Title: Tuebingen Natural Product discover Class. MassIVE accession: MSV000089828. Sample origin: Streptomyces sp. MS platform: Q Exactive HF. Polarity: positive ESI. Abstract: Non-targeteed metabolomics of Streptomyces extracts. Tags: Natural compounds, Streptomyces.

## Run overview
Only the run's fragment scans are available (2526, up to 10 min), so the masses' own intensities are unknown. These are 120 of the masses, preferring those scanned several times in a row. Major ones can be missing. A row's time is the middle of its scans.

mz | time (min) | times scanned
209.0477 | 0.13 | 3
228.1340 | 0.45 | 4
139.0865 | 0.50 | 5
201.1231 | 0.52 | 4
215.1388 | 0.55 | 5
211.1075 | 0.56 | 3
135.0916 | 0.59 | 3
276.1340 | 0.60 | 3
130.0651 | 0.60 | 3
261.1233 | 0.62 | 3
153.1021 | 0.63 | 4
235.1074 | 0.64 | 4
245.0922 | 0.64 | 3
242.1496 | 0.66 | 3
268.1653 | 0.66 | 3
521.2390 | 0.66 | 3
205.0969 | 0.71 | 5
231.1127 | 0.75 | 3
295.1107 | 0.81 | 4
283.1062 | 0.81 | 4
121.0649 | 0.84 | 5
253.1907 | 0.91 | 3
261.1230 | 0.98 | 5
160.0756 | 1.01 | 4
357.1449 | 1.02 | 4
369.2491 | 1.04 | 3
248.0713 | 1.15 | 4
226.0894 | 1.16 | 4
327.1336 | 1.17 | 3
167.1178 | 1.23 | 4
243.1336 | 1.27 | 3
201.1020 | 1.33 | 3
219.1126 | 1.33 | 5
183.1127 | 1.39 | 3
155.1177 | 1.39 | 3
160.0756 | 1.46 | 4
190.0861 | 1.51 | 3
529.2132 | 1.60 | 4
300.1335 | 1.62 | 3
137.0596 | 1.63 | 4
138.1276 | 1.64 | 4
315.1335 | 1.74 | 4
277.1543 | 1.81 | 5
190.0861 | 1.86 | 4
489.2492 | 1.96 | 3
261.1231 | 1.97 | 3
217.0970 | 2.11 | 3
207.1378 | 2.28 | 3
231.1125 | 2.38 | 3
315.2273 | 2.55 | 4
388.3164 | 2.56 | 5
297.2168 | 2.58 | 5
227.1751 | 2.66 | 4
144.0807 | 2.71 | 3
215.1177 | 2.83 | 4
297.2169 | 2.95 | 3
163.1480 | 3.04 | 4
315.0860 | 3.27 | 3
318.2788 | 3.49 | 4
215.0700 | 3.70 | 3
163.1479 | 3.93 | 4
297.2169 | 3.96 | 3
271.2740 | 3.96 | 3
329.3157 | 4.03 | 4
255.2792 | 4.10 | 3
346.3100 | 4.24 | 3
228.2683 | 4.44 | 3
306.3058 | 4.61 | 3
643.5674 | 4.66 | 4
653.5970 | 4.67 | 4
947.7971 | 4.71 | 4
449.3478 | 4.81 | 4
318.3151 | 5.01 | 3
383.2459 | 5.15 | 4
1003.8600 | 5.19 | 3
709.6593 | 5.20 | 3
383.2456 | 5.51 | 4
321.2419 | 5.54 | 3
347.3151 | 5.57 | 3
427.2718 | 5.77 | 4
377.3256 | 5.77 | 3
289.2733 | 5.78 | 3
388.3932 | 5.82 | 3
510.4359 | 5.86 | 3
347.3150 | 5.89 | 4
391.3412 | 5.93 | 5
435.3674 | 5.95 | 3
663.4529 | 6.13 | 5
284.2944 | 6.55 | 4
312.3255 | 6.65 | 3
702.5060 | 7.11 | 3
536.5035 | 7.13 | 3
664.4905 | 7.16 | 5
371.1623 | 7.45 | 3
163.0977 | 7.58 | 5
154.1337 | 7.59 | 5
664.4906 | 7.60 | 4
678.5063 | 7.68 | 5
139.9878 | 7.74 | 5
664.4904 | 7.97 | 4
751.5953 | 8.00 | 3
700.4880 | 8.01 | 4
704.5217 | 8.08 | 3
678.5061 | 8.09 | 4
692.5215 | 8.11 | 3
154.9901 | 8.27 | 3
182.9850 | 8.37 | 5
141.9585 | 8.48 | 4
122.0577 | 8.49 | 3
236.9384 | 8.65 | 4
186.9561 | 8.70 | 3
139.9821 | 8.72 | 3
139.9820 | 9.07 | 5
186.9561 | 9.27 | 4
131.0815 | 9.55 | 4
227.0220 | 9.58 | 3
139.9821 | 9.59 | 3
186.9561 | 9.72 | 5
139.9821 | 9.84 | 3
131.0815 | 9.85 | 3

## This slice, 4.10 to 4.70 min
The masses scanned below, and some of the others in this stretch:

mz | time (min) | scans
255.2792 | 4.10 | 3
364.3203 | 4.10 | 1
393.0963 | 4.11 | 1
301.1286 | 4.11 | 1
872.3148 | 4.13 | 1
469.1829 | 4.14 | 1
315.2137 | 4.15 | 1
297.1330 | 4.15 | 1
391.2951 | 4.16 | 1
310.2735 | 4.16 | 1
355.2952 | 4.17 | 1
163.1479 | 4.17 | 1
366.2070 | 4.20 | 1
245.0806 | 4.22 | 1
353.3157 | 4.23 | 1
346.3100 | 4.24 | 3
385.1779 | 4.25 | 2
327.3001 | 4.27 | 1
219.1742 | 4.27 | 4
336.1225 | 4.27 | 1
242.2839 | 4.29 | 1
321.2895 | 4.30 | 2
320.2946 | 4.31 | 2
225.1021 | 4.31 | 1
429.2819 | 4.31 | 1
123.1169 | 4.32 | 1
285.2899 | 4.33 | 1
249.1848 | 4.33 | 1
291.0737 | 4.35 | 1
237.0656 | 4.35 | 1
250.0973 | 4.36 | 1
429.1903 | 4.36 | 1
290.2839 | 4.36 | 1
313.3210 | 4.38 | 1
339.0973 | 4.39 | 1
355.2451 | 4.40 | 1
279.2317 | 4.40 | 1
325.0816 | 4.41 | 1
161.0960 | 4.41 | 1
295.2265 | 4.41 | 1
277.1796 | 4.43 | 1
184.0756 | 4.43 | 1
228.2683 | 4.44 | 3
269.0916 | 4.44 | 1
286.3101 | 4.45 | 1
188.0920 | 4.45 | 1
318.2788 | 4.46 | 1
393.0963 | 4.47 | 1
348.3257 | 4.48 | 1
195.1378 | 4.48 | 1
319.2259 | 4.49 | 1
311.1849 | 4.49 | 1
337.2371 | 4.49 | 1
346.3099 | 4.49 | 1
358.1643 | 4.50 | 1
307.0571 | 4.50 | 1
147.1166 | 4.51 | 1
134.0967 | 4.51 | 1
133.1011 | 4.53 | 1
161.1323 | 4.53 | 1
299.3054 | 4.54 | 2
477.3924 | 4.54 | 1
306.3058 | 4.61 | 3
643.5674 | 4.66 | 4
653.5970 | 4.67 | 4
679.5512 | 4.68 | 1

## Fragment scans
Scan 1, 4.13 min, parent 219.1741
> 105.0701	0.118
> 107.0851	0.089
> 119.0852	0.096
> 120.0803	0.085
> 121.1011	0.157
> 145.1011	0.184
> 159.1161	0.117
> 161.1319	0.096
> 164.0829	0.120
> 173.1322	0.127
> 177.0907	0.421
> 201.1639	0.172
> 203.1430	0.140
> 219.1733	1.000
Mass differences fit H2O to 201.1639, C2H6O to 173.1322. Fragments with one fitting formula: 173.1322 C13H17+, 145.1011 C11H13+, 121.1011 C9H13+, 119.0852 C9H11+, 107.0851 C8H11+, 105.0701 C8H9+.

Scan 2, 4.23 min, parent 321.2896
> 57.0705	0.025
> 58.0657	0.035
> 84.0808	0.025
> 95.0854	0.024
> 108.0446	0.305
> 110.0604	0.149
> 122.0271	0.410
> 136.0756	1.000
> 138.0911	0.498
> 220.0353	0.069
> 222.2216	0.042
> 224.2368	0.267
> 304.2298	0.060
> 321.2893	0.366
Tentative composition C20H37N2O+.
Peak assignments:
m/z 108.0446 C6H6NO+
m/z 110.0604 C6H8NO+
m/z 136.0756 C8H10NO+ (loss of C12H27N)
m/z 138.0911 C8H12NO+ (loss of C12H25N)
m/z 222.2216 C15H28N+ (loss of C5H9NO)
m/z 224.2368 C15H30N+ (loss of C5H7NO)
m/z 321.2893 C20H37N2O+ (precursor)

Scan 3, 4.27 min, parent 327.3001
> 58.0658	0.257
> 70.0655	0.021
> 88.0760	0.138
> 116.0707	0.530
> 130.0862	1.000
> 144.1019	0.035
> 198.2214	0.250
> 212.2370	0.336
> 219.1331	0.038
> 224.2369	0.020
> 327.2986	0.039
Ion formula C19H39N2O2+; adduct and structure open. Class: Carboxylic acids and derivatives.
Peak assignments:
m/z 58.0658 C3H8N+
m/z 88.0760 C4H10NO+
m/z 116.0707 C5H10NO2+
m/z 130.0862 C6H12NO2+ (loss of C13H27N)
m/z 198.2214 C13H28N+ (loss of C6H11NO2)
m/z 212.2370 C14H30N+ (loss of C5H9NO2)
m/z 327.2986 C19H39N2O2+ (precursor)

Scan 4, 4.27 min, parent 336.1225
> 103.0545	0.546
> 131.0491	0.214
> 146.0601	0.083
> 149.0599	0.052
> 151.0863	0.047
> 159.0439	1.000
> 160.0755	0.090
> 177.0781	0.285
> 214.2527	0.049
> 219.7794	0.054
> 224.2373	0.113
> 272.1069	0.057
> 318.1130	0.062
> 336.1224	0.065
Tentative composition C20H18NO4+.
Peak assignments:
m/z 103.0545 C8H7+
m/z 131.0491 C9H7O+
m/z 146.0601 C9H8NO+ (loss of C11H10O3)
m/z 149.0599 C9H9O2+ (loss of C11H9NO2)
m/z 159.0439 C10H7O2+ (loss of C10H11NO2)
m/z 160.0755 C10H10NO+ (loss of C10H8O3)
m/z 177.0781 C10H11NO2+•
m/z 272.1069 C19H14NO+ (loss of CH2O2 + H2O)
m/z 318.1130 C20H16NO3+ (loss of H2O)
m/z 336.1224 C20H18NO4+ (precursor)

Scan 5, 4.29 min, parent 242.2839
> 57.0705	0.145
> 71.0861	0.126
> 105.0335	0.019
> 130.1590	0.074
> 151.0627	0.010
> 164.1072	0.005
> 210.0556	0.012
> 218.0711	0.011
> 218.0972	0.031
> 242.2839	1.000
Ion formula C16H36N+; adduct and structure open. Class: Organonitrogen compounds.
Peak assignments:
m/z 57.0705 C4H9+ (loss of C12H27N)
m/z 71.0861 C5H11+ (loss of C11H25N)
m/z 130.1590 C8H20N+ (loss of C8H16)
m/z 242.2839 C16H36N+ (precursor)

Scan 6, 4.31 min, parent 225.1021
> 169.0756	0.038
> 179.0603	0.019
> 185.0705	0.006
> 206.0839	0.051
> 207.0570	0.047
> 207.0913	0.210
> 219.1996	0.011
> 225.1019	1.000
Ion formula C14H13N2O+; adduct and structure open.
Peak assignments:
m/z 169.0756 C11H9N2+ (loss of C3H4O)
m/z 179.0603 C12H7N2+ (loss of C2H6O)
m/z 206.0839 C14H10N2+•
m/z 207.0913 C14H11N2+ (loss of H2O)
m/z 225.1019 C14H13N2O+ (precursor)

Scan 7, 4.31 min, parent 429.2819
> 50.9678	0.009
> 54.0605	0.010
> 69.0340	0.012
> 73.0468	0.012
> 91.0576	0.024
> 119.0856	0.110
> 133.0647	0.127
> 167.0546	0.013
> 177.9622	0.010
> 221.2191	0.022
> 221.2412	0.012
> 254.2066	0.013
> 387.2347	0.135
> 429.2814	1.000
Candidate ion formulas, none certain: C27H41O2S+ 0.09. Mass differences fit C3H6 to 387.2347. Fragments with one fitting formula: 119.0856 C9H11+.

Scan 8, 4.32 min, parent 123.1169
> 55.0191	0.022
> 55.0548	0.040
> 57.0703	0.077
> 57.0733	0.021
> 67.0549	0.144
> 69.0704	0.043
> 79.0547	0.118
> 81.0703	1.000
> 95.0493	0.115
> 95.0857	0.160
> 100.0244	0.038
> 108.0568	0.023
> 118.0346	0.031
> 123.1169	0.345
Ion formula C9H15+; adduct and structure open.
Peak assignments:
m/z 55.0548 C4H7+ (loss of C5H8)
m/z 57.0703 C4H9+ (loss of C5H6)
m/z 67.0549 C5H7+ (loss of C4H8)
m/z 69.0704 C5H9+ (loss of C4H6)
m/z 79.0547 C6H7+ (loss of C3H8)
m/z 81.0703 C6H9+ (loss of C3H6)
m/z 95.0857 C7H11+ (loss of C2H4)
m/z 123.1169 C9H15+ (precursor)

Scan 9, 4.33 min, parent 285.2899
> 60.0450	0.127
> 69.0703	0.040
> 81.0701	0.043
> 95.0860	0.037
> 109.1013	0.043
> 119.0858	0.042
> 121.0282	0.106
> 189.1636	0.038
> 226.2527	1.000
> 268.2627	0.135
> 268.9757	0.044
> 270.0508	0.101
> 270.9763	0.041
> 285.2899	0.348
Likely formula C17H36N2O ([M+H]+, ion C17H37N2O+).
Peak assignments:
m/z 60.0450 C2H6NO+
m/z 69.0703 C5H9+
m/z 81.0701 C6H9+
m/z 109.1013 C8H13+
m/z 119.0858 C9H11+
m/z 226.2527 C15H32N+ (loss of C2H5NO)
m/z 268.2627 C17H34NO+ (loss of NH3)
m/z 285.2899 C17H37N2O+ (precursor)

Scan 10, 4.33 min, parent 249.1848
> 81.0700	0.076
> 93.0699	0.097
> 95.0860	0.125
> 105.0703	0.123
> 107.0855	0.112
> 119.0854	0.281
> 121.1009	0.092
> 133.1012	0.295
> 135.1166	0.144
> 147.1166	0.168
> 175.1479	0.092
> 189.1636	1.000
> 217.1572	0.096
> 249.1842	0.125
Ion formula C16H25O2+; adduct and structure open.
Peak assignments:
m/z 81.0700 C6H9+ (loss of C10H16O2)
m/z 93.0699 C7H9+ (loss of C9H16O2)
m/z 95.0860 C7H11+ (loss of C9H14O2)
m/z 105.0703 C8H9+ (loss of C8H16O2)
m/z 107.0855 C8H11+ (loss of C8H14O2)
m/z 119.0854 C9H11+ (loss of C7H14O2)
m/z 121.1009 C9H13+ (loss of C7H12O2)
m/z 133.1012 C10H13+ (loss of C6H12O2)
m/z 135.1166 C10H15+ (loss of C6H10O2)
m/z 147.1166 C11H15+ (loss of C5H10O2)
m/z 175.1479 C13H19+ (loss of C3H6O2)
m/z 189.1636 C14H21+ (loss of C2H4O2)
m/z 249.1842 C16H25O2+ (precursor)

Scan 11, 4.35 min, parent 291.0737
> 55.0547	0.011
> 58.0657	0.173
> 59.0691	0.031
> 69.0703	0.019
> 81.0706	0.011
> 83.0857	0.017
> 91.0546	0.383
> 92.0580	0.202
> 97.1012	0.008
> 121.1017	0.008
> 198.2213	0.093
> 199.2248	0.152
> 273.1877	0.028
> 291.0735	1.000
Fragments with one fitting formula: 91.0546 C7H7+, 69.0703 C5H9+.

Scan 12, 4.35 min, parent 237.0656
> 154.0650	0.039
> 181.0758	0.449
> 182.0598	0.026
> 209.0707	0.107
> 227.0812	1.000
Ion formula C14H9N2O2+; adduct and structure open. Some main peaks are unassigned, so the spectrum may be mixed.

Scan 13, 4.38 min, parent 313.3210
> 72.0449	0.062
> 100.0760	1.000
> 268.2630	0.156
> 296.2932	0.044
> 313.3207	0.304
Likely formula C19H40N2O ([M+H]+, ion C19H41N2O+). Class: Carboxylic acids and derivatives.
Peak assignments:
m/z 72.0449 C3H6NO+
m/z 100.0760 C5H10NO+
m/z 268.2630 C17H34NO+ (loss of C2H7N)
m/z 313.3207 C19H41N2O+ (precursor)
Possible structures for C19H40N2O [M+H]+ (probability):
0.22 CCCCCCCCCCCCCCNCCCNC(C)=O (in silico)
0.06 CCCCCCCCCCCCCNCCCCNC(C)=O
0.72 none of these

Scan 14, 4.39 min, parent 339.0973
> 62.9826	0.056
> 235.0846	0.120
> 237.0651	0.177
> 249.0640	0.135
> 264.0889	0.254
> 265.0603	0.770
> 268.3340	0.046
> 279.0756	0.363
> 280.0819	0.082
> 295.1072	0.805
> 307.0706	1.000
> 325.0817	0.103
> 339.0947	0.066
Tentative composition C18H15N2O5+.
Peak assignments:
m/z 237.0651 C14H9N2O2+ (loss of C4H6O3)
m/z 249.0640 C12H11NO5+•
m/z 264.0889 C16H12N2O2+•
m/z 265.0603 C15H9N2O3+ (loss of C3H6O2)
m/z 279.0756 C16H11N2O3+ (loss of C2H4O2)
m/z 295.1072 C17H15N2O3+ (loss of CO2)
m/z 307.0706 C17H11N2O4+ (loss of CH4O)
m/z 325.0817 C17H13N2O5+ (loss of CH2)
m/z 339.0947 C18H15N2O5+ (precursor)

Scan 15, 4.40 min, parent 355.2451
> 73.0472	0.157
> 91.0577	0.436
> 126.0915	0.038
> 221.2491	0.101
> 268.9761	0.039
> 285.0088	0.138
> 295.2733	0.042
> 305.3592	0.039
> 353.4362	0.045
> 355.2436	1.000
Likely siloxane background ion.

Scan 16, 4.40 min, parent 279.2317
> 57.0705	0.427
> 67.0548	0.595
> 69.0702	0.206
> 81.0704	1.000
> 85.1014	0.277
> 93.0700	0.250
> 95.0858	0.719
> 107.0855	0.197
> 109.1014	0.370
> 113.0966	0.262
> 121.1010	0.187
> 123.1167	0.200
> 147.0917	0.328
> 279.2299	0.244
Ion formula C18H31O2+; adduct and structure open. Class: Fatty Acyls.
Peak assignments:
m/z 57.0705 C4H9+
m/z 67.0548 C5H7+
m/z 69.0702 C5H9+
m/z 81.0704 C6H9+ (loss of C12H22O2)
m/z 85.1014 C6H13+ (loss of C12H18O2)
m/z 93.0700 C7H9+ (loss of C11H22O2)
m/z 95.0858 C7H11+ (loss of C11H20O2)
m/z 107.0855 C8H11+ (loss of C10H20O2)
m/z 109.1014 C8H13+ (loss of C10H18O2)
m/z 113.0966 C7H13O+ (loss of C11H18O)
m/z 121.1010 C9H13+ (loss of C9H18O2)
m/z 123.1167 C9H15+ (loss of C9H16O2)
m/z 279.2299 C18H31O2+ (precursor)

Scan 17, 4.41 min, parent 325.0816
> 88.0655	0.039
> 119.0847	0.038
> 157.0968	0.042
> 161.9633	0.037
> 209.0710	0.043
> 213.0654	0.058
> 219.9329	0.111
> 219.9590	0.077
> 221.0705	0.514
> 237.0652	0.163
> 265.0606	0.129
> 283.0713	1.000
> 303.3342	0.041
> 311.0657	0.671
Candidate ion formulas, none certain: C17H13N2O5+ 0.85. If right, neutral C17H12N2O5, [M+H]+. If C17H13N2O5+: peaks explained: 311.0657 C16H11N2O5+, 283.0713 C15H11N2O4+, 265.0606 C15H9N2O3+, 237.0652 C14H9N2O2+, 221.0705 C14H9N2O+, 213.0654 C12H9N2O2+, 209.0710 C13H9N2O+. Mass differences fit C2H2O to 283.0713, C2H4O2 to 265.0606.

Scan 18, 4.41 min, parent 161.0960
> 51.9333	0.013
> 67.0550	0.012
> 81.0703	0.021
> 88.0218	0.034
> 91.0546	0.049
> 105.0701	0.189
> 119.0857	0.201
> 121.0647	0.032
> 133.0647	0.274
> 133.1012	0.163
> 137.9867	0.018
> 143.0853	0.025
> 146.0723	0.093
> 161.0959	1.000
Ion formula C11H13O+; adduct and structure open.
Peak assignments:
m/z 67.0550 C5H7+ (loss of C6H6O)
m/z 81.0703 C6H9+ (loss of C5H4O)
m/z 91.0546 C7H7+ (loss of C4H6O)
m/z 105.0701 C8H9+ (loss of C3H4O)
m/z 119.0857 C9H11+ (loss of C2H2O)
m/z 121.0647 C8H9O+ (loss of C3H4)
m/z 133.0647 C9H9O+ (loss of C2H4)
m/z 133.1012 C10H13+ (loss of CO)
m/z 143.0853 C11H11+ (loss of H2O)
m/z 146.0723 C10H10O+•
m/z 161.0959 C11H13O+ (precursor)

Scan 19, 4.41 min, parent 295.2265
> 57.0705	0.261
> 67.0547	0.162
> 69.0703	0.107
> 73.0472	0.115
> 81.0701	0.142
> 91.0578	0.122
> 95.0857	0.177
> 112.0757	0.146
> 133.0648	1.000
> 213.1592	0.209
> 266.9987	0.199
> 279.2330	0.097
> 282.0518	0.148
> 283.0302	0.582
Ion formula C18H31O3+; adduct and structure open. Class: Fatty Acyls.
Peak assignments:
m/z 57.0705 C4H9+
m/z 67.0547 C5H7+
m/z 69.0703 C5H9+
m/z 81.0701 C6H9+
m/z 95.0857 C7H11+
m/z 133.0648 C9H9O+

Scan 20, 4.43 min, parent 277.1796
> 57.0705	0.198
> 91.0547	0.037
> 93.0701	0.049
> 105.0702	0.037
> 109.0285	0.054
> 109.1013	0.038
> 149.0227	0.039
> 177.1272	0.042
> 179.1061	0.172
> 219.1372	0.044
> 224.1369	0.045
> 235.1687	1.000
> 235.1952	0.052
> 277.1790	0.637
Likely formula C17H24O3 ([M+H]+, ion C17H25O3+).
Peak assignments:
m/z 57.0705 C4H9+
m/z 93.0701 C7H9+ (loss of C10H16O3)
m/z 109.0285 C6H5O2+ (loss of C11H20O)
m/z 177.1272 C12H17O+ (loss of C5H8O2)
m/z 179.1061 C11H15O2+ (loss of C6H10O)
m/z 219.1372 C14H19O2+ (loss of C3H6O)
m/z 235.1687 C15H23O2+ (loss of C2H2O)
m/z 277.1790 C17H25O3+ (precursor)
Possible structures for C17H24O3 [M+H]+ (probability):
0.20 (2,6-ditert-butyl-4-formylphenyl) acetate, CC(=O)Oc1c(C(C)(C)C)cc(C=O)cc1C(C)(C)C
0.05 (2,4-ditert-butyl-6-formylphenyl) acetate, CC(=O)Oc1c(C=O)cc(C(C)(C)C)cc1C(C)(C)C
0.03 (3,6-ditert-butyl-2-formylphenyl) acetate, CC(=O)Oc1c(C(C)(C)C)ccc(C(C)(C)C)c1C=O
0.03 CC(=O)OC=C1C=C(C(C)(C)C)C(=O)C(C(C)(C)C)=C1
0.69 none of these

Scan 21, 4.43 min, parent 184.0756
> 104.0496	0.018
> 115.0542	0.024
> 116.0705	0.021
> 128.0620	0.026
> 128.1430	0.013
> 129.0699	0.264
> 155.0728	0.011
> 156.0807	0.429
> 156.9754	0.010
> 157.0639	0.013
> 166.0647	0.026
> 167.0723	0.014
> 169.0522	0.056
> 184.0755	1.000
Ion formula C12H10NO+; adduct and structure open.
Peak assignments:
m/z 104.0496 C7H6N+ (loss of C5H4O)
m/z 115.0542 C9H7+ (loss of C3H3NO)
m/z 129.0699 C10H9+ (loss of C2HNO)
m/z 156.0807 C11H10N+ (loss of CO)
m/z 166.0647 C12H8N+ (loss of H2O)
m/z 169.0522 C11H7NO+•
m/z 184.0755 C12H10NO+ (precursor)

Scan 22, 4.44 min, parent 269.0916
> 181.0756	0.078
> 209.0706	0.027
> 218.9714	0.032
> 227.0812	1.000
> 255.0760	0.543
Likely formula C15H12N2O3 ([M+H]+, ion C15H13N2O3+). Class: Harmala alkaloids.
Peak assignments:
m/z 181.0756 C12H9N2+ (loss of C3H4O3)
m/z 227.0812 C13H11N2O2+ (loss of C2H2O)
m/z 255.0760 C14H11N2O3+ (loss of CH2)
Possible structures for C15H12N2O3 [M+H]+ (probability):
0.25 COC(=O)c1cc2c([nH]c3ccccc32)c(C(C)=O)n1
0.05 COC(=O)c1cc2c([nH]c3ccccc32)c(C=CO)n1 (in silico)
0.05 COC(=O)c1nc(C=O)c2[nH]c3ccccc3c2c1C
0.65 none of these

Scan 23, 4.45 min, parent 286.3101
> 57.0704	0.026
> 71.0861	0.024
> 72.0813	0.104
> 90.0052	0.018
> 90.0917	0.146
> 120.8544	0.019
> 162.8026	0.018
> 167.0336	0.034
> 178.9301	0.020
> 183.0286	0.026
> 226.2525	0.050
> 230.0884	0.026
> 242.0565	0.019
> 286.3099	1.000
Likely formula C18H39NO ([M+H]+, ion C18H40NO+).
Peak assignments:
m/z 57.0704 C4H9+
m/z 71.0861 C5H11+
m/z 72.0813 C4H10N+
m/z 90.0917 C4H12NO+ (loss of C14H28)
m/z 226.2525 C15H32N+ (loss of C3H8O)
m/z 286.3099 C18H40NO+ (precursor)

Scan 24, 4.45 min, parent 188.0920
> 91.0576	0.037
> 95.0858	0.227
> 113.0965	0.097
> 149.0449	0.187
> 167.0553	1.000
Likely siloxane background ion.

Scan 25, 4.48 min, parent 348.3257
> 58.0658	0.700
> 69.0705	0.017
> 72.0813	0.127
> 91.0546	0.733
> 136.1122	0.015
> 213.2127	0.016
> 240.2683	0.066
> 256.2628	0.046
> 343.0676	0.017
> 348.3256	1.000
Likely formula C23H42NO ([M]+, ion C23H42NO+). Class: Benzene and substituted derivatives.
Peak assignments:
m/z 58.0658 C3H8N+
m/z 72.0813 C4H10N+
m/z 91.0546 C7H7+
m/z 240.2683 C16H34N+ (loss of C7H8O)
m/z 256.2628 C16H34NO+ (loss of C7H8)
m/z 348.3256 C23H42NO+ (precursor)
Possible structures for C23H42NO [M]+ (probability):
0.14 CCCCCCCCCCCCC(O)C[N+](C)(C)Cc1ccccc1 (in silico)
0.07 CCCCCCCCCCCC(O)CC[N+](C)(C)Cc1ccccc1 (in silico)
0.79 none of these

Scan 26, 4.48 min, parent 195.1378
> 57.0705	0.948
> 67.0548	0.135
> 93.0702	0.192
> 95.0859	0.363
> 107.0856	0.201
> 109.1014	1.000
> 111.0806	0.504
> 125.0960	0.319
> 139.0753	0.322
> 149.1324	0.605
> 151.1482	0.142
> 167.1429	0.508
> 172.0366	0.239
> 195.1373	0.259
Ion formula C12H19O2+; adduct and structure open.
Peak assignments:
m/z 57.0705 C4H9+ (loss of C8H10O2)
m/z 67.0548 C5H7+ (loss of C7H12O2)
m/z 93.0702 C7H9+ (loss of C5H10O2)
m/z 95.0859 C7H11+ (loss of C5H8O2)
m/z 107.0856 C8H11+ (loss of C4H8O2)
m/z 109.1014 C8H13+ (loss of C4H6O2)
m/z 111.0806 C7H11O+ (loss of C5H8O)
m/z 125.0960 C8H13O+ (loss of C4H6O)
m/z 139.0753 C8H11O2+ (loss of C4H8)
m/z 149.1324 C11H17+ (loss of CH2O2)
m/z 151.1482 C11H19+ (loss of CO2)
m/z 167.1429 C11H19O+ (loss of CO)
m/z 195.1373 C12H19O2+ (precursor)

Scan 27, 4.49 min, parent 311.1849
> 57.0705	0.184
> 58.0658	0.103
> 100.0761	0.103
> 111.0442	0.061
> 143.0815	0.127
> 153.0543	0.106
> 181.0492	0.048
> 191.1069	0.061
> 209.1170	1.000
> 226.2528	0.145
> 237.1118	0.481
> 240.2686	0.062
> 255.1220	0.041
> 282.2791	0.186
Likely formula C17H26O5 ([M+H]+, ion C17H27O5+). This scan alone may not settle the call.
Peak assignments:
m/z 57.0705 C4H9+
m/z 111.0442 C6H7O2+
m/z 153.0543 C8H9O3+ (loss of C9H18O2)
m/z 181.0492 C9H9O4+ (loss of C8H18O)
m/z 191.1069 C12H15O2+ (loss of C5H12O3)
m/z 209.1170 C12H17O3+ (loss of C5H10O2)
m/z 237.1118 C13H17O4+ (loss of C4H10O)
m/z 255.1220 C13H19O5+ (loss of C4H8)

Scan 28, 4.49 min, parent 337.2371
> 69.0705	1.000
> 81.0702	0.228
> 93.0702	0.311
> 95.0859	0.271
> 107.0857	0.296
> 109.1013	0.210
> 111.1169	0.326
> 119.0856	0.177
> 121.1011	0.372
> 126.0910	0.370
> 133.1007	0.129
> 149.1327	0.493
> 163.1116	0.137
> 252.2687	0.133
Likely formula C20H32O4 ([M+H]+, ion C20H33O4+).
Peak assignments:
m/z 69.0705 C5H9+
m/z 81.0702 C6H9+
m/z 93.0702 C7H9+
m/z 95.0859 C7H11+
m/z 107.0857 C8H11+
m/z 109.1013 C8H13+
m/z 111.1169 C8H15+
m/z 119.0856 C9H11+
m/z 121.1011 C9H13+
m/z 133.1007 C10H13+
m/z 149.1327 C11H17+ (loss of C9H16O4)
m/z 163.1116 C11H15O+ (loss of C9H18O3)

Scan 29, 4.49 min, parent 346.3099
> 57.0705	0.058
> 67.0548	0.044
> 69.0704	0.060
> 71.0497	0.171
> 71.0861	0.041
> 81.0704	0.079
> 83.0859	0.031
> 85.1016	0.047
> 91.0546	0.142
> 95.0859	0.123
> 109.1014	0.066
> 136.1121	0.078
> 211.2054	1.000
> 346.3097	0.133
Likely formula C23H40NO ([M]+, ion C23H40NO+).
Peak assignments:
m/z 57.0705 C4H9+
m/z 67.0548 C5H7+
m/z 69.0704 C5H9+
m/z 71.0497 C4H7O+
m/z 71.0861 C5H11+
m/z 81.0704 C6H9+
m/z 85.1016 C6H13+
m/z 91.0546 C7H7+
m/z 95.0859 C7H11+
m/z 109.1014 C8H13+
m/z 136.1121 C9H14N+
m/z 211.2054 C14H27O+ (loss of C9H13N)
m/z 346.3097 C23H40NO+ (precursor)
Possible structures for C23H40NO [M]+ (probability):
0.19 CCCCCCCCCC(=O)CCCC[N+](C)(C)Cc1ccccc1 (in silico)
0.81 none of these

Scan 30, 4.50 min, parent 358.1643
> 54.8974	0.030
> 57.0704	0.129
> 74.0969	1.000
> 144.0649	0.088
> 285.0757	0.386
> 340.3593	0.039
Tentative composition C20H24NO5+.
Peak assignments:
m/z 57.0704 C4H9+
m/z 74.0969 C4H12N+
m/z 144.0649 C6H10NO3+
m/z 285.0757 C16H13O5+ (loss of C4H11N)

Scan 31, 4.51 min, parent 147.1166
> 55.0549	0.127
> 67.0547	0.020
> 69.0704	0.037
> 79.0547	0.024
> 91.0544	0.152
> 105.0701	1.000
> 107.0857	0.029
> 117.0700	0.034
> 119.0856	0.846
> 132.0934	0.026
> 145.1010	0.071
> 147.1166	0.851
Ion formula C11H15+; adduct and structure open.
Peak assignments:
m/z 55.0549 C4H7+ (loss of C7H8)
m/z 91.0544 C7H7+ (loss of C4H8)
m/z 105.0701 C8H9+ (loss of C3H6)
m/z 119.0856 C9H11+ (loss of C2H4)
m/z 147.1166 C11H15+ (precursor)

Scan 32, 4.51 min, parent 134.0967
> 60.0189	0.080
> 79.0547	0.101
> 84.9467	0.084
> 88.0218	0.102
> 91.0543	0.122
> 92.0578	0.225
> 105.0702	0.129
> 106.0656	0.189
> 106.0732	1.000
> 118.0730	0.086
Mass differences fit C2H4 to 106.0656. Fragments with one fitting formula: 106.0656 C7H8N+, 105.0702 C8H9+, 91.0543 C7H7+, 79.0547 C6H7+.

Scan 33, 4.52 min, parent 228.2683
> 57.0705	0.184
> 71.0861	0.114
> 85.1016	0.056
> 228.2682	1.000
Ion formula C15H34N+; adduct and structure open. Class: Organonitrogen compounds.
Peak assignments:
m/z 57.0705 C4H9+ (loss of C11H25N)
m/z 71.0861 C5H11+ (loss of C10H23N)
m/z 85.1016 C6H13+ (loss of C9H21N)
m/z 228.2682 C15H34N+ (precursor)

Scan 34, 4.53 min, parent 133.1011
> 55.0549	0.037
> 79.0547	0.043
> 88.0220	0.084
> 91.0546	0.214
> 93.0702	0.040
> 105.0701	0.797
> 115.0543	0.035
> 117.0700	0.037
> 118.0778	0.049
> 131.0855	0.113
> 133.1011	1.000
Ion formula C10H13+; adduct and structure open. Class: Benzene and substituted derivatives.
Peak assignments:
m/z 55.0549 C4H7+ (loss of C6H6)
m/z 79.0547 C6H7+ (loss of C4H6)
m/z 91.0546 C7H7+ (loss of C3H6)
m/z 93.0702 C7H9+ (loss of C3H4)
m/z 105.0701 C8H9+ (loss of C2H4)
m/z 117.0700 C9H9+ (loss of CH4)
m/z 133.1011 C10H13+ (precursor)

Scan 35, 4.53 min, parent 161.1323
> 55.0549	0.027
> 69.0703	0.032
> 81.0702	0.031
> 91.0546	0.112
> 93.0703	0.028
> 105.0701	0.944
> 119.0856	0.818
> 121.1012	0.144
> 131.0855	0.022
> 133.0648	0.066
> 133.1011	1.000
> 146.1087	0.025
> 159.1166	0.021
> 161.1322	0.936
Ion formula C12H17+; adduct and structure open.
Peak assignments:
m/z 91.0546 C7H7+ (loss of C5H10)
m/z 105.0701 C8H9+ (loss of C4H8)
m/z 119.0856 C9H11+ (loss of C3H6)
m/z 121.1012 C9H13+ (loss of C3H4)
m/z 133.1011 C10H13+ (loss of C2H4)
m/z 161.1322 C12H17+ (precursor)

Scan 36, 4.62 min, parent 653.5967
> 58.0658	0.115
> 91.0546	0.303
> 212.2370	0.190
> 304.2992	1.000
Candidate ion formulas, none certain: C43H77N2O2+ 0.75. If right, neutral C43H76N2O2, [M+H]+. If C43H77N2O2+: peaks explained: 304.2992 C21H38N+, 212.2370 C14H30N+, 91.0546 C7H7+, 58.0658 C3H8N+.

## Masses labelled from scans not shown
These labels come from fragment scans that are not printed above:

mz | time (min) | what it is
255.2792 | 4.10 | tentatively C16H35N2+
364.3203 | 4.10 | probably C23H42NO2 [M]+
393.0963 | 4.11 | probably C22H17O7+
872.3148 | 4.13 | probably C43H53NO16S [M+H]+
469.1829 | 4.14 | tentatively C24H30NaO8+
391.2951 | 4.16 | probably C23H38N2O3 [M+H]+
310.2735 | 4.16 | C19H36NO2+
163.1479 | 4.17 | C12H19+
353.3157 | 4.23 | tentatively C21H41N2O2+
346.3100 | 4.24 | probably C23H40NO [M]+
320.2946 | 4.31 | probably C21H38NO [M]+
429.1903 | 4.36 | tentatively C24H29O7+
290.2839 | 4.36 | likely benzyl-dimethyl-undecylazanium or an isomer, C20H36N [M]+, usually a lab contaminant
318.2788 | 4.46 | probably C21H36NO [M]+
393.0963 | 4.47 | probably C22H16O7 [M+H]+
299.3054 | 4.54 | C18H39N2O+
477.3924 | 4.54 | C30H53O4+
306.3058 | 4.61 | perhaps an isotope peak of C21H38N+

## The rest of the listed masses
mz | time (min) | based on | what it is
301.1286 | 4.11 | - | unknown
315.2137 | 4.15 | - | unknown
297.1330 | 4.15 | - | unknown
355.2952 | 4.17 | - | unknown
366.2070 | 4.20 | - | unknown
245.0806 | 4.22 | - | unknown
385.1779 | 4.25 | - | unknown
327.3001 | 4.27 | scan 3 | C19H39N2O2+
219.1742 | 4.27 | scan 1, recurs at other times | unknown (perhaps background, or a peak's tail)
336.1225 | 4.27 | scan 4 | tentatively C20H18NO4+
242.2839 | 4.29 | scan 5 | C16H36N+
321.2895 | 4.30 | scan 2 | tentatively C20H37N2O+
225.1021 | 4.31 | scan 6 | C14H13N2O+
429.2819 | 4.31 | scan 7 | unknown
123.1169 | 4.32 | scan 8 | C9H15+
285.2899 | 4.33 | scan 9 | probably C17H36N2O [M+H]+
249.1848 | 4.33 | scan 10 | C16H25O2+
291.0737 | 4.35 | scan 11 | unknown
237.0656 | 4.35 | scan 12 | probably C14H9N2O2+ (the spectrum may be mixed)
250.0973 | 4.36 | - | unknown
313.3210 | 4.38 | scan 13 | probably C19H40N2O [M+H]+
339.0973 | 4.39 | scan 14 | tentatively C18H15N2O5+
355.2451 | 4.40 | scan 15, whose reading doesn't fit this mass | unknown
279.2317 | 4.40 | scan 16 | C18H31O2+
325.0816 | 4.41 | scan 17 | unknown
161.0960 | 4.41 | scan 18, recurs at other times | C11H13O+ (perhaps background, or a peak's tail)
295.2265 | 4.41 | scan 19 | C18H31O3+
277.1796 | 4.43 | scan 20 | probably C17H24O3 [M+H]+
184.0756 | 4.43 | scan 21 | C12H10NO+
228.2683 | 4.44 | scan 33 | C15H34N+
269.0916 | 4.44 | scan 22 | probably C15H12N2O3 [M+H]+
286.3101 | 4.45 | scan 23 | probably C18H39NO [M+H]+
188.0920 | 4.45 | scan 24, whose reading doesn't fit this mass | unknown
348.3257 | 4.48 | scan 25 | probably C23H42NO [M]+
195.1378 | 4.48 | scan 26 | C12H19O2+
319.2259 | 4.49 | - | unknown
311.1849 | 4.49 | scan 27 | probably C17H26O5 [M+H]+
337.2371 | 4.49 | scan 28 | probably C20H32O4 [M+H]+
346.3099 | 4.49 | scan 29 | probably C23H40NO [M]+
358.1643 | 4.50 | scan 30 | tentatively C20H24NO5+
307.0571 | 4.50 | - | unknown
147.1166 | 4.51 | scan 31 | C11H15+
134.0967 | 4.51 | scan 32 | unknown
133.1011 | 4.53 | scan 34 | C10H13+
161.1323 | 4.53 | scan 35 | C12H17+
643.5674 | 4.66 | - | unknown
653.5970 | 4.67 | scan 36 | unknown
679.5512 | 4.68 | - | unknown